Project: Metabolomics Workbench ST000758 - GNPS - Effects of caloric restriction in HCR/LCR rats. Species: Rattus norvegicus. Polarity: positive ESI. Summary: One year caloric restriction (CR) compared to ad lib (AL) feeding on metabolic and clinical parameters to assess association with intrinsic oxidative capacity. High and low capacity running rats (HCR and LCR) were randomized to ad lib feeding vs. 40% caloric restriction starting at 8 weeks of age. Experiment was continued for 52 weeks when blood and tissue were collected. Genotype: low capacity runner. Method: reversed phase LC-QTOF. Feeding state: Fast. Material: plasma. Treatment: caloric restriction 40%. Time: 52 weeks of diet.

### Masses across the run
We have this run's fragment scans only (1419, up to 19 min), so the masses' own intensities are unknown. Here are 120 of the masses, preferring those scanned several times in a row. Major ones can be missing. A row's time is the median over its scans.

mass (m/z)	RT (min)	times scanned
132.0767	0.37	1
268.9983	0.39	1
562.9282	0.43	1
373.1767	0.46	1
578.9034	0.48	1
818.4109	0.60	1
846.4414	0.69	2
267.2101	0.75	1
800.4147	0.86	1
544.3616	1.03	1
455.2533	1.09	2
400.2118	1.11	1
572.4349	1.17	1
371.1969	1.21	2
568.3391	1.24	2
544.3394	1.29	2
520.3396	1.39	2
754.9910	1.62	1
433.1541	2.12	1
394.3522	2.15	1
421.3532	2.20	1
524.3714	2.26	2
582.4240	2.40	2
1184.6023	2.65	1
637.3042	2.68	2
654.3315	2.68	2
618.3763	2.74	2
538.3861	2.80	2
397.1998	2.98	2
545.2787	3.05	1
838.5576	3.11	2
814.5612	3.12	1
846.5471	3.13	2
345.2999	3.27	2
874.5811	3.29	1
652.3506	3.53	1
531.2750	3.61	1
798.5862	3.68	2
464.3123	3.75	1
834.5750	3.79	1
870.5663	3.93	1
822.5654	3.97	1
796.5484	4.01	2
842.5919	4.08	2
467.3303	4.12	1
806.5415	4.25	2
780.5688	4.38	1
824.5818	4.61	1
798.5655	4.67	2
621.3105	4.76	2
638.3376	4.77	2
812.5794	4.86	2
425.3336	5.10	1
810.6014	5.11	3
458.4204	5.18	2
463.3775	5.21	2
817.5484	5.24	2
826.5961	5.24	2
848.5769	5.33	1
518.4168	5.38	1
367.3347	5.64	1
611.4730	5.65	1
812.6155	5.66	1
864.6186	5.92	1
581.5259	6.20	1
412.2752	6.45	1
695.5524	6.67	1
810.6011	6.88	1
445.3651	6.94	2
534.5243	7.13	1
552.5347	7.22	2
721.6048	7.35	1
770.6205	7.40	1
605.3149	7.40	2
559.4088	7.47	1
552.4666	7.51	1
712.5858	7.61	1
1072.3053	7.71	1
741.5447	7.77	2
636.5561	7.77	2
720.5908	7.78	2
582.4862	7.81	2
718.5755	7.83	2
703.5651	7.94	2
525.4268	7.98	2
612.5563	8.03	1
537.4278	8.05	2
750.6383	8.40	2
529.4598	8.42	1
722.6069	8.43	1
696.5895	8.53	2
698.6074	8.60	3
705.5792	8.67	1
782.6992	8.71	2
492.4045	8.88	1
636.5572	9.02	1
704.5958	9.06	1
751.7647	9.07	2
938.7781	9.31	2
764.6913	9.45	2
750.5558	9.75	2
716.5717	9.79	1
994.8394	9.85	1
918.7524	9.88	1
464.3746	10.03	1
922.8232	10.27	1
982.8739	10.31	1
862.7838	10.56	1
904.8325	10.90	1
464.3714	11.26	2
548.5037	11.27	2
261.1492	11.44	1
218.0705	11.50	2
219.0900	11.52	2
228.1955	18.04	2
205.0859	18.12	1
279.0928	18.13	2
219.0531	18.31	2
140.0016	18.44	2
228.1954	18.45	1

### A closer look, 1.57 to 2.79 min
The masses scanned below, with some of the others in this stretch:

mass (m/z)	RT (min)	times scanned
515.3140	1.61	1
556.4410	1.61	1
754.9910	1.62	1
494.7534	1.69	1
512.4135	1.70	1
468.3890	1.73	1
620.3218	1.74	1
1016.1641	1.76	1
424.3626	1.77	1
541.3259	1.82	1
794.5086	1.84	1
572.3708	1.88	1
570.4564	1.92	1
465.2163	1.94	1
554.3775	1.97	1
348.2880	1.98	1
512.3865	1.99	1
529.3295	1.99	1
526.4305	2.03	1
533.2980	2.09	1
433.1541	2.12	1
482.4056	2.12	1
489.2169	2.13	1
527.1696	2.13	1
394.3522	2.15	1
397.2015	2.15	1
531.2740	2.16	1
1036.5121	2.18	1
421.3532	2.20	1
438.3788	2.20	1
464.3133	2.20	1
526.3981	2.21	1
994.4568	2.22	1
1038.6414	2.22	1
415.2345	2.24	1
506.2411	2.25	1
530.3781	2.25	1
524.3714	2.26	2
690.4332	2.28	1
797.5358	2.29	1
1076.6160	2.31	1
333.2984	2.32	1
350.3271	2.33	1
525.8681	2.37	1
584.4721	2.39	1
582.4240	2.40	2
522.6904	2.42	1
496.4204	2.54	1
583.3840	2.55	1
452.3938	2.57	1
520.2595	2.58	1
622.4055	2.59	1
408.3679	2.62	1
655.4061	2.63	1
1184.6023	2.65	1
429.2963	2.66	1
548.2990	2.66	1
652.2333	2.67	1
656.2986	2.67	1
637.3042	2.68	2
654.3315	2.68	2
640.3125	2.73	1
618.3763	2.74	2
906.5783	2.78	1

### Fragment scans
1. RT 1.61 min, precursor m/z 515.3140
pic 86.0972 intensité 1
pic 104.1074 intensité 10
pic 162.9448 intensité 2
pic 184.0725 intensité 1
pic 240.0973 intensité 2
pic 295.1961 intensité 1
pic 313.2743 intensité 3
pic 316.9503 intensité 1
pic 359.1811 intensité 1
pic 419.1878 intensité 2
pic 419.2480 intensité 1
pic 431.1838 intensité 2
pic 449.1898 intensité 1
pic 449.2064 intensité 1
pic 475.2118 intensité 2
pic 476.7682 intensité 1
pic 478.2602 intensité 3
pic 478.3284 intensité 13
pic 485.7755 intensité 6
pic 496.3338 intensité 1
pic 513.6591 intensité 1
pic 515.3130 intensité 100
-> Fragments with one fitting formula: 104.1074 C5H14NO+, 86.0972 C5H12N+. Often a marker: 104.1074 (choline); isomers are possible.

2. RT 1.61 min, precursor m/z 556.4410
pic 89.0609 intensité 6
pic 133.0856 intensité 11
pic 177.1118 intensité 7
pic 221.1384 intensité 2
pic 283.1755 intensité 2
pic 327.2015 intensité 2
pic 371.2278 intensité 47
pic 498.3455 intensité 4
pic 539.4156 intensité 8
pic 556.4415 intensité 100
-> [M+NH4]+ of C28H58O9; probably Octaethylene glycol monododecyl ether, CCCCCCCCCCCCOCCOCCOCCOCCOCCOCCOCCOCCO or a near isomer.
Fragment ions: 133.0856 C6H13O3+ | 177.1118 C8H17O4+ | 221.1384 C10H21O5+ | 283.1755 C12H27O7+ | 327.2015 C14H31O8+ | 371.2278 C16H35O9+ | 539.4156 C28H59O9+ loss of NH3 | 556.4415 C28H62NO9+ precursor

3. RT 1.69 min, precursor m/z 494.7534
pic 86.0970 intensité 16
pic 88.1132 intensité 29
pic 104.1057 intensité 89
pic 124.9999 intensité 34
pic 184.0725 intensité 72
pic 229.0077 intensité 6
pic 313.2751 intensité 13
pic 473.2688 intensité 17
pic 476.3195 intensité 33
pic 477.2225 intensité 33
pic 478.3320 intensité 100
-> Fragments with one fitting formula: 88.1132 C5H14N+, 86.0970 C5H12N+.

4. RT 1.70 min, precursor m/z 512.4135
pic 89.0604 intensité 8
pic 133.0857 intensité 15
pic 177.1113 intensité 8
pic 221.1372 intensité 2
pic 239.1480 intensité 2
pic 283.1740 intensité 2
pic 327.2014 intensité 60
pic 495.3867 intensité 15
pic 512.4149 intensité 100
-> C26H58NO8+; most likely C26H54O8 as [M+NH4]+. No structure assigned.
Possible structures for C26H54O8 [M+NH4]+ (probability): 0.18 Dodecylheptaglycol, CCCCCCCCCCCCOCCOCCOCCOCCOCCOCCOCCO | 0.07 CCCCCCCCCCC(C)OCCOCCOCCOCCOCCOCCOCCO (in silico) | 0.06 CCCCCCCC(CCCC)OCCOCCOCCOCCOCCOCCOCCO | 0.69 something else
Fragment ions: 89.0604 C4H9O2+ | 133.0857 C6H13O3+ | 177.1113 C8H17O4+ | 327.2014 C14H31O8+ | 495.3867 C26H55O8+ loss of NH3 | 512.4149 C26H58NO8+ precursor

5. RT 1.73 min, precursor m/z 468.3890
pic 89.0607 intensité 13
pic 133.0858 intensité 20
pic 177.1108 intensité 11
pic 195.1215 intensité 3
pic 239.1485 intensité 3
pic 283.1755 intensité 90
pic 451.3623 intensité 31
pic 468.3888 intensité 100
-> C24H54NO7+; most likely C24H50O7 as [M+NH4]+. No structure assigned.
Possible structures for C24H50O7 [M+NH4]+ (probability): 0.45 Hexaethylene glycol monododecyl ether, CCCCCCCCCCCCOCCOCCOCCOCCOCCOCCO | 0.04 CCCCCCCCCCC(C)OCCOCCOCCOCCOCCOCCO (in silico) | 0.03 CCCCCCCC(CCCC)OCCOCCOCCOCCOCCOCCO | 0.48 something else
Fragment ions: 283.1755 C12H27O7+ | 451.3623 C24H51O7+ loss of NH3 | 468.3888 C24H54NO7+ precursor

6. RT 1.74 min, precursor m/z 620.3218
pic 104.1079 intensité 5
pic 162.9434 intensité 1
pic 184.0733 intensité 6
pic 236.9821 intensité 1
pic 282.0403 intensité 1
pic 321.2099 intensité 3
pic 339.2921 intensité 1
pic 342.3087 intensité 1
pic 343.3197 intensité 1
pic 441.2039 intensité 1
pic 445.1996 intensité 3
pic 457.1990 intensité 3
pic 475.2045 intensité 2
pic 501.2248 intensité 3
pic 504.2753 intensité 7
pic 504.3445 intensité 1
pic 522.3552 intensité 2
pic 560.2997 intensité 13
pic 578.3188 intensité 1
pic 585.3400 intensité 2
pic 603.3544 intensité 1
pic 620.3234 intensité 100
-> Neutral losses: C2H4O2 to 560.2997. Fragments with one fitting formula: 104.1079 C5H14NO+. Often a marker: 104.1079 (choline); isomers are possible.

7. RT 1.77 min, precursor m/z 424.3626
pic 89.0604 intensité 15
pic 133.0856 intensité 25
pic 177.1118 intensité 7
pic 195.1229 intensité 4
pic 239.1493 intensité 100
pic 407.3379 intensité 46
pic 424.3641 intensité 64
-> [M+NH4]+ of C22H46O6; probably Laureth-5, CCCCCCCCCCCCOCCOCCOCCOCCOCCO or a near isomer.
Fragment ions: 239.1493 C10H23O6+ | 407.3379 C22H47O6+ loss of NH3 | 424.3641 C22H50NO6+ precursor

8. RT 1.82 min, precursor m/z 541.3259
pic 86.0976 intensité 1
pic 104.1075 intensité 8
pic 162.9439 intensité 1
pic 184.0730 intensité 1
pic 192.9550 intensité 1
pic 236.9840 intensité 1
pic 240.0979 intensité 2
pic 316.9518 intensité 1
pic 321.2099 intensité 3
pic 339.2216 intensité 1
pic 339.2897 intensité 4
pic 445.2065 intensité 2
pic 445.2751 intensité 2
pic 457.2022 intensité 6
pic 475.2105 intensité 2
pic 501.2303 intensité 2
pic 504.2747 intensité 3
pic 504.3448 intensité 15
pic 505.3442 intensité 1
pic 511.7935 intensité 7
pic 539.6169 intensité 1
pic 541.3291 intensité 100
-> Fragments with one fitting formula: 104.1075 C5H14NO+, 86.0976 C5H12N+. Often a marker: 104.1075 (choline); isomers are possible.

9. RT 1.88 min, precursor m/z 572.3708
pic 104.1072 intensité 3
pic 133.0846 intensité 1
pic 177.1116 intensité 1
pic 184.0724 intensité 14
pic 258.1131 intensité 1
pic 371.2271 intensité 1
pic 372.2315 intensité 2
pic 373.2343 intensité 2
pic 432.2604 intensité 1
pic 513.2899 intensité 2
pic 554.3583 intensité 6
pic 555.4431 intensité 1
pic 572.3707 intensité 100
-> [M+H]+ of LPC 22:4, C30H54NO7P (rule-based lipid annotation).
Fragment ions: 104.1072 C5H14NO+ | 184.0724 C5H15NO4P+ | 258.1131 C15H16NO3+ | 372.2315 C19H35NO4P+ | 373.2343 C16H38O7P+ | 554.3583 C30H53NO6P+ loss of H2O | 572.3707 C30H55NO7P+ precursor

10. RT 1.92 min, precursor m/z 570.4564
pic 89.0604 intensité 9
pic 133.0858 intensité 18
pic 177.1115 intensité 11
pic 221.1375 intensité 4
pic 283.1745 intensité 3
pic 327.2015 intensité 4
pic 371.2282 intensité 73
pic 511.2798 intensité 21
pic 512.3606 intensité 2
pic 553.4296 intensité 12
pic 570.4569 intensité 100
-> C29H64NO9+; most likely C29H60O9 as [M+NH4]+. No structure assigned.
Possible structures for C29H60O9 [M+NH4]+ (probability): 0.23 CCCCCCCCCCCC(C)OCCOCCOCCOCCOCCOCCOCCOCCO | 0.06 CCCCCCCCCCCCCOCCOCCOCCOCCOCCOCCOCCOCCO | 0.03 CCCCCCC(CCCCCC)OCCOCCOCCOCCOCCOCCOCCOCCO (in silico) | 0.68 something else
Fragment ions: 89.0604 C4H9O2+ | 133.0858 C6H13O3+ | 177.1115 C8H17O4+ | 221.1375 C10H21O5+ | 327.2015 C14H31O8+ | 371.2282 C16H35O9+ | 553.4296 C29H61O9+ loss of NH3 | 570.4569 C29H64NO9+ precursor

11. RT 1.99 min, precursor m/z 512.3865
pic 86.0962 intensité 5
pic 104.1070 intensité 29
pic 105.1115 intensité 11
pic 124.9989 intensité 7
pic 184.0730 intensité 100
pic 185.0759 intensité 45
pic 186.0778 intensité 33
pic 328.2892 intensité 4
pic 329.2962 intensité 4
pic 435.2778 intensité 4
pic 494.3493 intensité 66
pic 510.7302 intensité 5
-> Fragments with one fitting formula: 104.1070 C5H14NO+, 86.0962 C5H12N+. Often a marker: 104.1070 (choline); isomers are possible.

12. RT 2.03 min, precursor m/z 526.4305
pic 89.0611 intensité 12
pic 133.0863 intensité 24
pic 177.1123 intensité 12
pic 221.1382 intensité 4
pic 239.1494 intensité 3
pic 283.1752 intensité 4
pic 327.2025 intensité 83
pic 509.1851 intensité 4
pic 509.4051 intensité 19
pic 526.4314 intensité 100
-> C27H60NO8+; most likely C27H56O8 as [M+NH4]+. No structure assigned. Likely class: Organooxygen compounds.
Fragment ions: 283.1752 C12H27O7+ | 327.2025 C14H31O8+ | 509.4051 C27H57O8+ loss of NH3 | 526.4314 C27H60NO8+ precursor

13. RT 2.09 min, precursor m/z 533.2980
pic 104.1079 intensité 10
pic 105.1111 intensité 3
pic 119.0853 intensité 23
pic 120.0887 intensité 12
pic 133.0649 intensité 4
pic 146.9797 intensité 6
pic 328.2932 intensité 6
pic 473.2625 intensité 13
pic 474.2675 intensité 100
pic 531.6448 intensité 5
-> Fragments with one fitting formula: 119.0853 C9H11+, 104.1079 C5H14NO+.

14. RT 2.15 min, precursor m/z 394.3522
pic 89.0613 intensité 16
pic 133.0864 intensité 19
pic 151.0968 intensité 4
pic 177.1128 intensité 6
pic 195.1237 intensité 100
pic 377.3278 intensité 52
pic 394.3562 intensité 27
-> C21H48NO5+; most likely C21H44O5 as [M+NH4]+. No structure assigned.
Possible structures for C21H44O5 [M+NH4]+ (probability): 0.26 2-[2-[2-(2-tridecoxyethoxy)ethoxy]ethoxy]ethanol, CCCCCCCCCCCCCOCCOCCOCCOCCO | 0.03 2-[2-[2-[2-(11-methyldodecoxy)ethoxy]ethoxy]ethoxy]ethanol, CC(C)CCCCCCCCCCOCCOCCOCCOCCO | 0.71 something else
Fragment ions: 151.0968 C6H15O4+ | 195.1237 C8H19O5+ | 377.3278 C21H45O5+ loss of NH3 | 394.3562 C21H48NO5+ precursor

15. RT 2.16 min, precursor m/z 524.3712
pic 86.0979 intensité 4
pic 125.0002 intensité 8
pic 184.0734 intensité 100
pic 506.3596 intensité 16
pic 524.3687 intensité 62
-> C26H54NO7P, seen as [M+H]+: LPC 18:0. Branching and the place of the chain on the backbone are not determined.
Fragment ions: 184.0734 C5H15NO4P+ | 506.3596 C26H53NO6P+ loss of H2O | 524.3687 C26H55NO7P+ precursor

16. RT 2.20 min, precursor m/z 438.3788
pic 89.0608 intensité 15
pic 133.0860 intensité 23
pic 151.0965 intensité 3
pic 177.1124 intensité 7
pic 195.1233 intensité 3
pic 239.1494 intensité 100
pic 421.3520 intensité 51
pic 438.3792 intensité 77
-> C23H52NO6+; most likely C23H48O6 as [M+NH4]+. No structure assigned.
Possible structures for C23H48O6 [M+NH4]+ (probability): 0.20 2-[2-[2-[2-(2-tridecoxyethoxy)ethoxy]ethoxy]ethoxy]ethanol, CCCCCCCCCCCCCOCCOCCOCCOCCOCCO | 0.08 CCCCCCCCCCCC(C)OCCOCCOCCOCCOCCO (in silico) | 0.03 CC(C)CC(C)CCCC(C)CCOCCOCCOCCOCCOCCO | 0.69 something else
Fragment ions: 239.1494 C10H23O6+ | 421.3520 C23H49O6+ loss of NH3 | 438.3792 C23H52NO6+ precursor

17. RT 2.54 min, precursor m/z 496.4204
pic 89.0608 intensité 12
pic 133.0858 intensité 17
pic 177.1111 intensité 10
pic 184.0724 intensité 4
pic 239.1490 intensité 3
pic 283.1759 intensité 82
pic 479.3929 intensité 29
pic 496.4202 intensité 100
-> C26H58NO7+; most likely C26H54O7 as [M+NH4]+. No structure assigned. Likely class: Organooxygen compounds.
Fragment ions: 283.1759 C12H27O7+ | 479.3929 C26H55O7+ loss of NH3 | 496.4202 C26H58NO7+ precursor

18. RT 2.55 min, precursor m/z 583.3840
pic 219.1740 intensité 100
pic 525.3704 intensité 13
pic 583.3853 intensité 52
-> Best ion formula, uncertain: C33H51N4O5+.
Possible structures for C33H47N3O5 [M+NH4]+ (probability): 0.46 CC(C)(C)c1cc(Cn2c(=O)[nH]c(=O)n(Cc3cc(C(C)(C)C)c(O)c(C(C)(C)C)c3)c2=O)cc(C(C)(C)C)c1O | 0.54 something else
Fragment ions: 219.1740 C15H23O+ | 525.3704 C32H49N2O4+ loss of CH2N2O | 583.3853 C33H51N4O5+ precursor

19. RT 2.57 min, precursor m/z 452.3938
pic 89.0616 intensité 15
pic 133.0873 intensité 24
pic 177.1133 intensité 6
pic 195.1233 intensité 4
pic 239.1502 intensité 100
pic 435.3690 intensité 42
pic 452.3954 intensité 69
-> C24H54NO6+; most likely C24H50O6 as [M+NH4]+. No structure assigned.
Possible structures for C24H50O6 [M+NH4]+ (probability): 0.43 CCCCCCCCCCCCCCOCCOCCOCCOCCOCCO | 0.05 CCCCCCCCCCCCC(C)OCCOCCOCCOCCOCCO (in silico) | 0.52 something else
Fragment ions: 239.1502 C10H23O6+ | 435.3690 C24H51O6+ loss of NH3 | 452.3954 C24H54NO6+ precursor

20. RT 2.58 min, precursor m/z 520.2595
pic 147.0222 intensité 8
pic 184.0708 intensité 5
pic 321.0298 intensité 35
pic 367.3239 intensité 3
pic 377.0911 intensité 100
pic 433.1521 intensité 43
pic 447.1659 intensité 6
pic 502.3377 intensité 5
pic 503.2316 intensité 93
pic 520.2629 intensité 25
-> C28H39KN3O4+ fits the precursor's mass; [M+K]+ of C28H39N3O4. Structure not assigned.
Fragment ions: 184.0708 C7H10N3O3+ | 321.0298 C15H10KN2O4+ | 377.0911 C19H18KN2O4+ | 433.1521 C23H26KN2O4+ loss of C5H13N | 447.1659 C24H28KN2O4+ loss of C4H11N | 503.2316 C28H36KN2O4+ loss of NH3 | 520.2629 C28H39KN3O4+ precursor

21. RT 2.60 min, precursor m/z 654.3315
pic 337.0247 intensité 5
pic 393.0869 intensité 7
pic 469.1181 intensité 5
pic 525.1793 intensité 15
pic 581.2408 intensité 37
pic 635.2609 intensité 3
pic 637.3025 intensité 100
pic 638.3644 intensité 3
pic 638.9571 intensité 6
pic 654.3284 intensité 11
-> [M+NH4]+ of C33H50O8P2; best candidate, uncertain: CC(C)(C)c1ccc(OP2(=O)OCC3(CO2)COP(=O)(Oc2ccc(C(C)(C)C)cc2C(C)(C)C)OC3)c(C(C)(C)C)c1.
Possible structures for C33H50O8P2 [M+NH4]+ (probability): 0.63 CC(C)(C)c1ccc(OP2(=O)OCC3(CO2)COP(=O)(Oc2ccc(C(C)(C)C)cc2C(C)(C)C)OC3)c(C(C)(C)C)c1 | 0.37 something else
Fragment ions: 393.0869 C15H23O8P2+ | 469.1181 C21H27O8P2+ | 525.1793 C25H35O8P2+ | 581.2408 C29H43O8P2+ loss of C4H11N | 637.3025 C33H51O8P2+ loss of NH3 | 654.3284 C33H54NO8P2+ precursor

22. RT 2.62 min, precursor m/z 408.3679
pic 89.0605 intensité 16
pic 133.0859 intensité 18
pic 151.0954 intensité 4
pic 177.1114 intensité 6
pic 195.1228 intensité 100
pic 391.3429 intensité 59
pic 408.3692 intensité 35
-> [M+NH4]+ of C22H46O5; a weak lead is 2-[2-[2-(2-tetradecoxyethoxy)ethoxy]ethoxy]ethanol, CCCCCCCCCCCCCCOCCOCCOCCOCCO or something close to it.
Fragment ions: 195.1228 C8H19O5+ | 391.3429 C22H47O5+ loss of NH3 | 408.3692 C22H50NO5+ precursor

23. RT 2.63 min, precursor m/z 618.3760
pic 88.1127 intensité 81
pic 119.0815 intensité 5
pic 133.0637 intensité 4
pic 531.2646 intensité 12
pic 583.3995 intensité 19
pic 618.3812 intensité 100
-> Fragments with one fitting formula: 119.0815 C4H11N2O2+, 88.1127 C5H14N+.

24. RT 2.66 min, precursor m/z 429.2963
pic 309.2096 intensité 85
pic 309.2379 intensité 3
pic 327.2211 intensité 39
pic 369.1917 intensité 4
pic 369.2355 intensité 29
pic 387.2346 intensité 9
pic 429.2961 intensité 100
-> Comes out with scan 22, and the two masses fit one molecule, C22H46O5, as [M+NH4]+ there and [M+K]+ here. So this ion is probably C22H46KO5+.

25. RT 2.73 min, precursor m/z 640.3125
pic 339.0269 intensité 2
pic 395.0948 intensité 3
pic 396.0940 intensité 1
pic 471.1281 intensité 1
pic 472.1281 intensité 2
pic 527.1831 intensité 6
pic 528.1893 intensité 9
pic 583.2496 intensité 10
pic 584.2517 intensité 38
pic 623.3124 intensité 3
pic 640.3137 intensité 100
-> The ion is best explained as C34H39FN9O3+.
Fragment ions: 395.0948 C23H12FN4O2+ | 472.1281 C22H15FN9O3+ | 527.1831 C26H22FN9O3+• | 528.1893 C26H23FN9O3+ | 583.2496 C30H30FN9O3+• | 584.2517 C30H31FN9O3+ loss of C4H8 | 640.3137 C34H39FN9O3+ precursor

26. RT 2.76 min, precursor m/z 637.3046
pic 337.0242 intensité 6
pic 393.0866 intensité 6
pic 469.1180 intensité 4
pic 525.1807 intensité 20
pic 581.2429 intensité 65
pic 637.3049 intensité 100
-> Appears at about the same time as scan 21, and together they fit one molecule, C33H50O8P2, as [M+NH4]+ there and [M+H]+ here. The ion is then C33H51O8P2+.
Fragment ions: 337.0242 C11H15O8P2+ | 393.0866 C15H23O8P2+ | 469.1180 C21H27O8P2+ | 525.1807 C25H35O8P2+ | 581.2429 C29H43O8P2+ loss of C4H8 | 637.3049 C33H51O8P2+ precursor

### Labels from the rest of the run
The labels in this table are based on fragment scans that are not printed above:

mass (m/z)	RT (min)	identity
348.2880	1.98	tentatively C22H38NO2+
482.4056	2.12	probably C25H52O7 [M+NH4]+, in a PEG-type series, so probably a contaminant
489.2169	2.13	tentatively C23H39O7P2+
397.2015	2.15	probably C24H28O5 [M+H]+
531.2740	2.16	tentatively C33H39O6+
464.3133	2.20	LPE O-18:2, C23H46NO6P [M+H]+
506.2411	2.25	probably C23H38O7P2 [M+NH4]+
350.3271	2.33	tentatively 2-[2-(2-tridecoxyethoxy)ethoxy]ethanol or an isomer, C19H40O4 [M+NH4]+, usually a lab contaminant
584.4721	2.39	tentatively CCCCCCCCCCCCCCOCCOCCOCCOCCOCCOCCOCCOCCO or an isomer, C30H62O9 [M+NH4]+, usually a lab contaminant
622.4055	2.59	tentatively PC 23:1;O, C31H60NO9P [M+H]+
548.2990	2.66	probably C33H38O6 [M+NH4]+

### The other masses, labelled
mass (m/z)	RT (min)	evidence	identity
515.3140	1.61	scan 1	unknown
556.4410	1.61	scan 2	likely Octaethylene glycol monododecyl ether or an isomer, C28H58O9 [M+NH4]+, usually a lab contaminant
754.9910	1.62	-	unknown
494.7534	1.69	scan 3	unknown
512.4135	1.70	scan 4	probably C26H54O8 [M+NH4]+, in a PEG-type series, so probably a contaminant
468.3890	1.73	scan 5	probably C24H50O7 [M+NH4]+, in a PEG-type series, so probably a contaminant
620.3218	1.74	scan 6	unknown
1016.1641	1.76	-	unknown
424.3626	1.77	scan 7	likely Laureth-5 or an isomer, C22H46O6 [M+NH4]+, usually a lab contaminant
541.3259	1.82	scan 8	unknown
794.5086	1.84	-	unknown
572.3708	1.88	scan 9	LPC 22:4, C30H54NO7P [M+H]+
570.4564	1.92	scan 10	probably C29H60O9 [M+NH4]+, in a PEG-type series, so probably a contaminant
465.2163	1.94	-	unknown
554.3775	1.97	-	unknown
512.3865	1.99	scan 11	unknown
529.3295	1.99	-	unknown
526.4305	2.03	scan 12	probably C27H56O8 [M+NH4]+, in a PEG-type series, so probably a contaminant
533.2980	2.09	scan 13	unknown
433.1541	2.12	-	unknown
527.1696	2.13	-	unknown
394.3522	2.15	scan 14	probably C21H44O5 [M+NH4]+, in a PEG-type series, so probably a contaminant
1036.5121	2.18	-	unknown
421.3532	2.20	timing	probably [M+H]+ of the molecule that gives 438.3788 (C23H48O6), in a PEG-type series, so probably a contaminant
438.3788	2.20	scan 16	probably C23H48O6 [M+NH4]+, in a PEG-type series, so probably a contaminant
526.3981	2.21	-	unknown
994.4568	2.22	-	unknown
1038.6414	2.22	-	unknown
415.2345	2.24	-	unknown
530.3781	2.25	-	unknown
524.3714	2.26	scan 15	putatively LPC 18:0, C26H54NO7P [M+H]+
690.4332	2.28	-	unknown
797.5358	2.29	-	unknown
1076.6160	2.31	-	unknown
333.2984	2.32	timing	probably [M+H]+ of the molecule that gives 350.3271 (tentatively 2-[2-(2-tridecoxyethoxy)ethoxy]ethanol or an isomer), usually a lab contaminant
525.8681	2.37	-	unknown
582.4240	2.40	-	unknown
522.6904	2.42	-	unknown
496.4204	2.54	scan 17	probably C26H54O7 [M+NH4]+, in a PEG-type series, so probably a contaminant
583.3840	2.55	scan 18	tentatively C33H51N4O5+
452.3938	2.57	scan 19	probably C24H50O6 [M+NH4]+, in a PEG-type series, so probably a contaminant
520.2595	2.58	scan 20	probably C28H39N3O4 [M+K]+
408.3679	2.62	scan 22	tentatively 2-[2-[2-(2-tetradecoxyethoxy)ethoxy]ethoxy]ethanol or an isomer, C22H46O5 [M+NH4]+, usually a lab contaminant
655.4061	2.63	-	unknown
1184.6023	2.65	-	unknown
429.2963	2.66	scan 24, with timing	probably [M+K]+ of the molecule that gives 408.3679 (C22H46O5), usually a lab contaminant
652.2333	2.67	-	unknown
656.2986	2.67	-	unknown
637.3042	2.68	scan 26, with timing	probably [M+H]+ of the molecule that gives 654.3315 (C33H50O8P2), usually a lab contaminant
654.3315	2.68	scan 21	tentatively CC(C)(C)c1ccc(OP2(=O)OCC3(CO2)COP(=O)(Oc2ccc(C(C)(C)C)cc2C(C)(C)C)OC3)c(C(C)(C)C)c1, C33H50O8P2 [M+NH4]+, usually a lab contaminant
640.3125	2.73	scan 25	C34H39FN9O3+
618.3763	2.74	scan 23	unknown
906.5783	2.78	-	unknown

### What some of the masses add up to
- At 2.20 min, 2 masses probably come from one molecule, C23H48O6, in a PEG-type series, so probably a contaminant: 438.3788 [M+NH4]+ and 421.3532 [M+H]+.
- At 2.33 min, 2 masses probably come from one molecule, tentatively 2-[2-(2-tridecoxyethoxy)ethoxy]ethanol or an isomer (C19H40O4), usually a lab contaminant: 350.3271 [M+NH4]+ and 333.2984 [M+H]+.
- At 2.62 min, 2 masses probably come from one molecule, tentatively 2-[2-[2-(2-tetradecoxyethoxy)ethoxy]ethoxy]ethanol or an isomer (C22H46O5), usually a lab contaminant: 408.3679 [M+NH4]+ and 429.2963 [M+K]+.
- At 2.68 min, 2 masses probably come from one molecule, tentatively CC(C)(C)c1ccc(OP2(=O)OCC3(CO2)COP(=O)(Oc2ccc(C(C)(C)C)cc2C(C)(C)C)OC3)c(C(C)(C)C)c1 (C33H50O8P2), usually a lab contaminant: 654.3315 [M+NH4]+ and 637.3042 [M+H]+.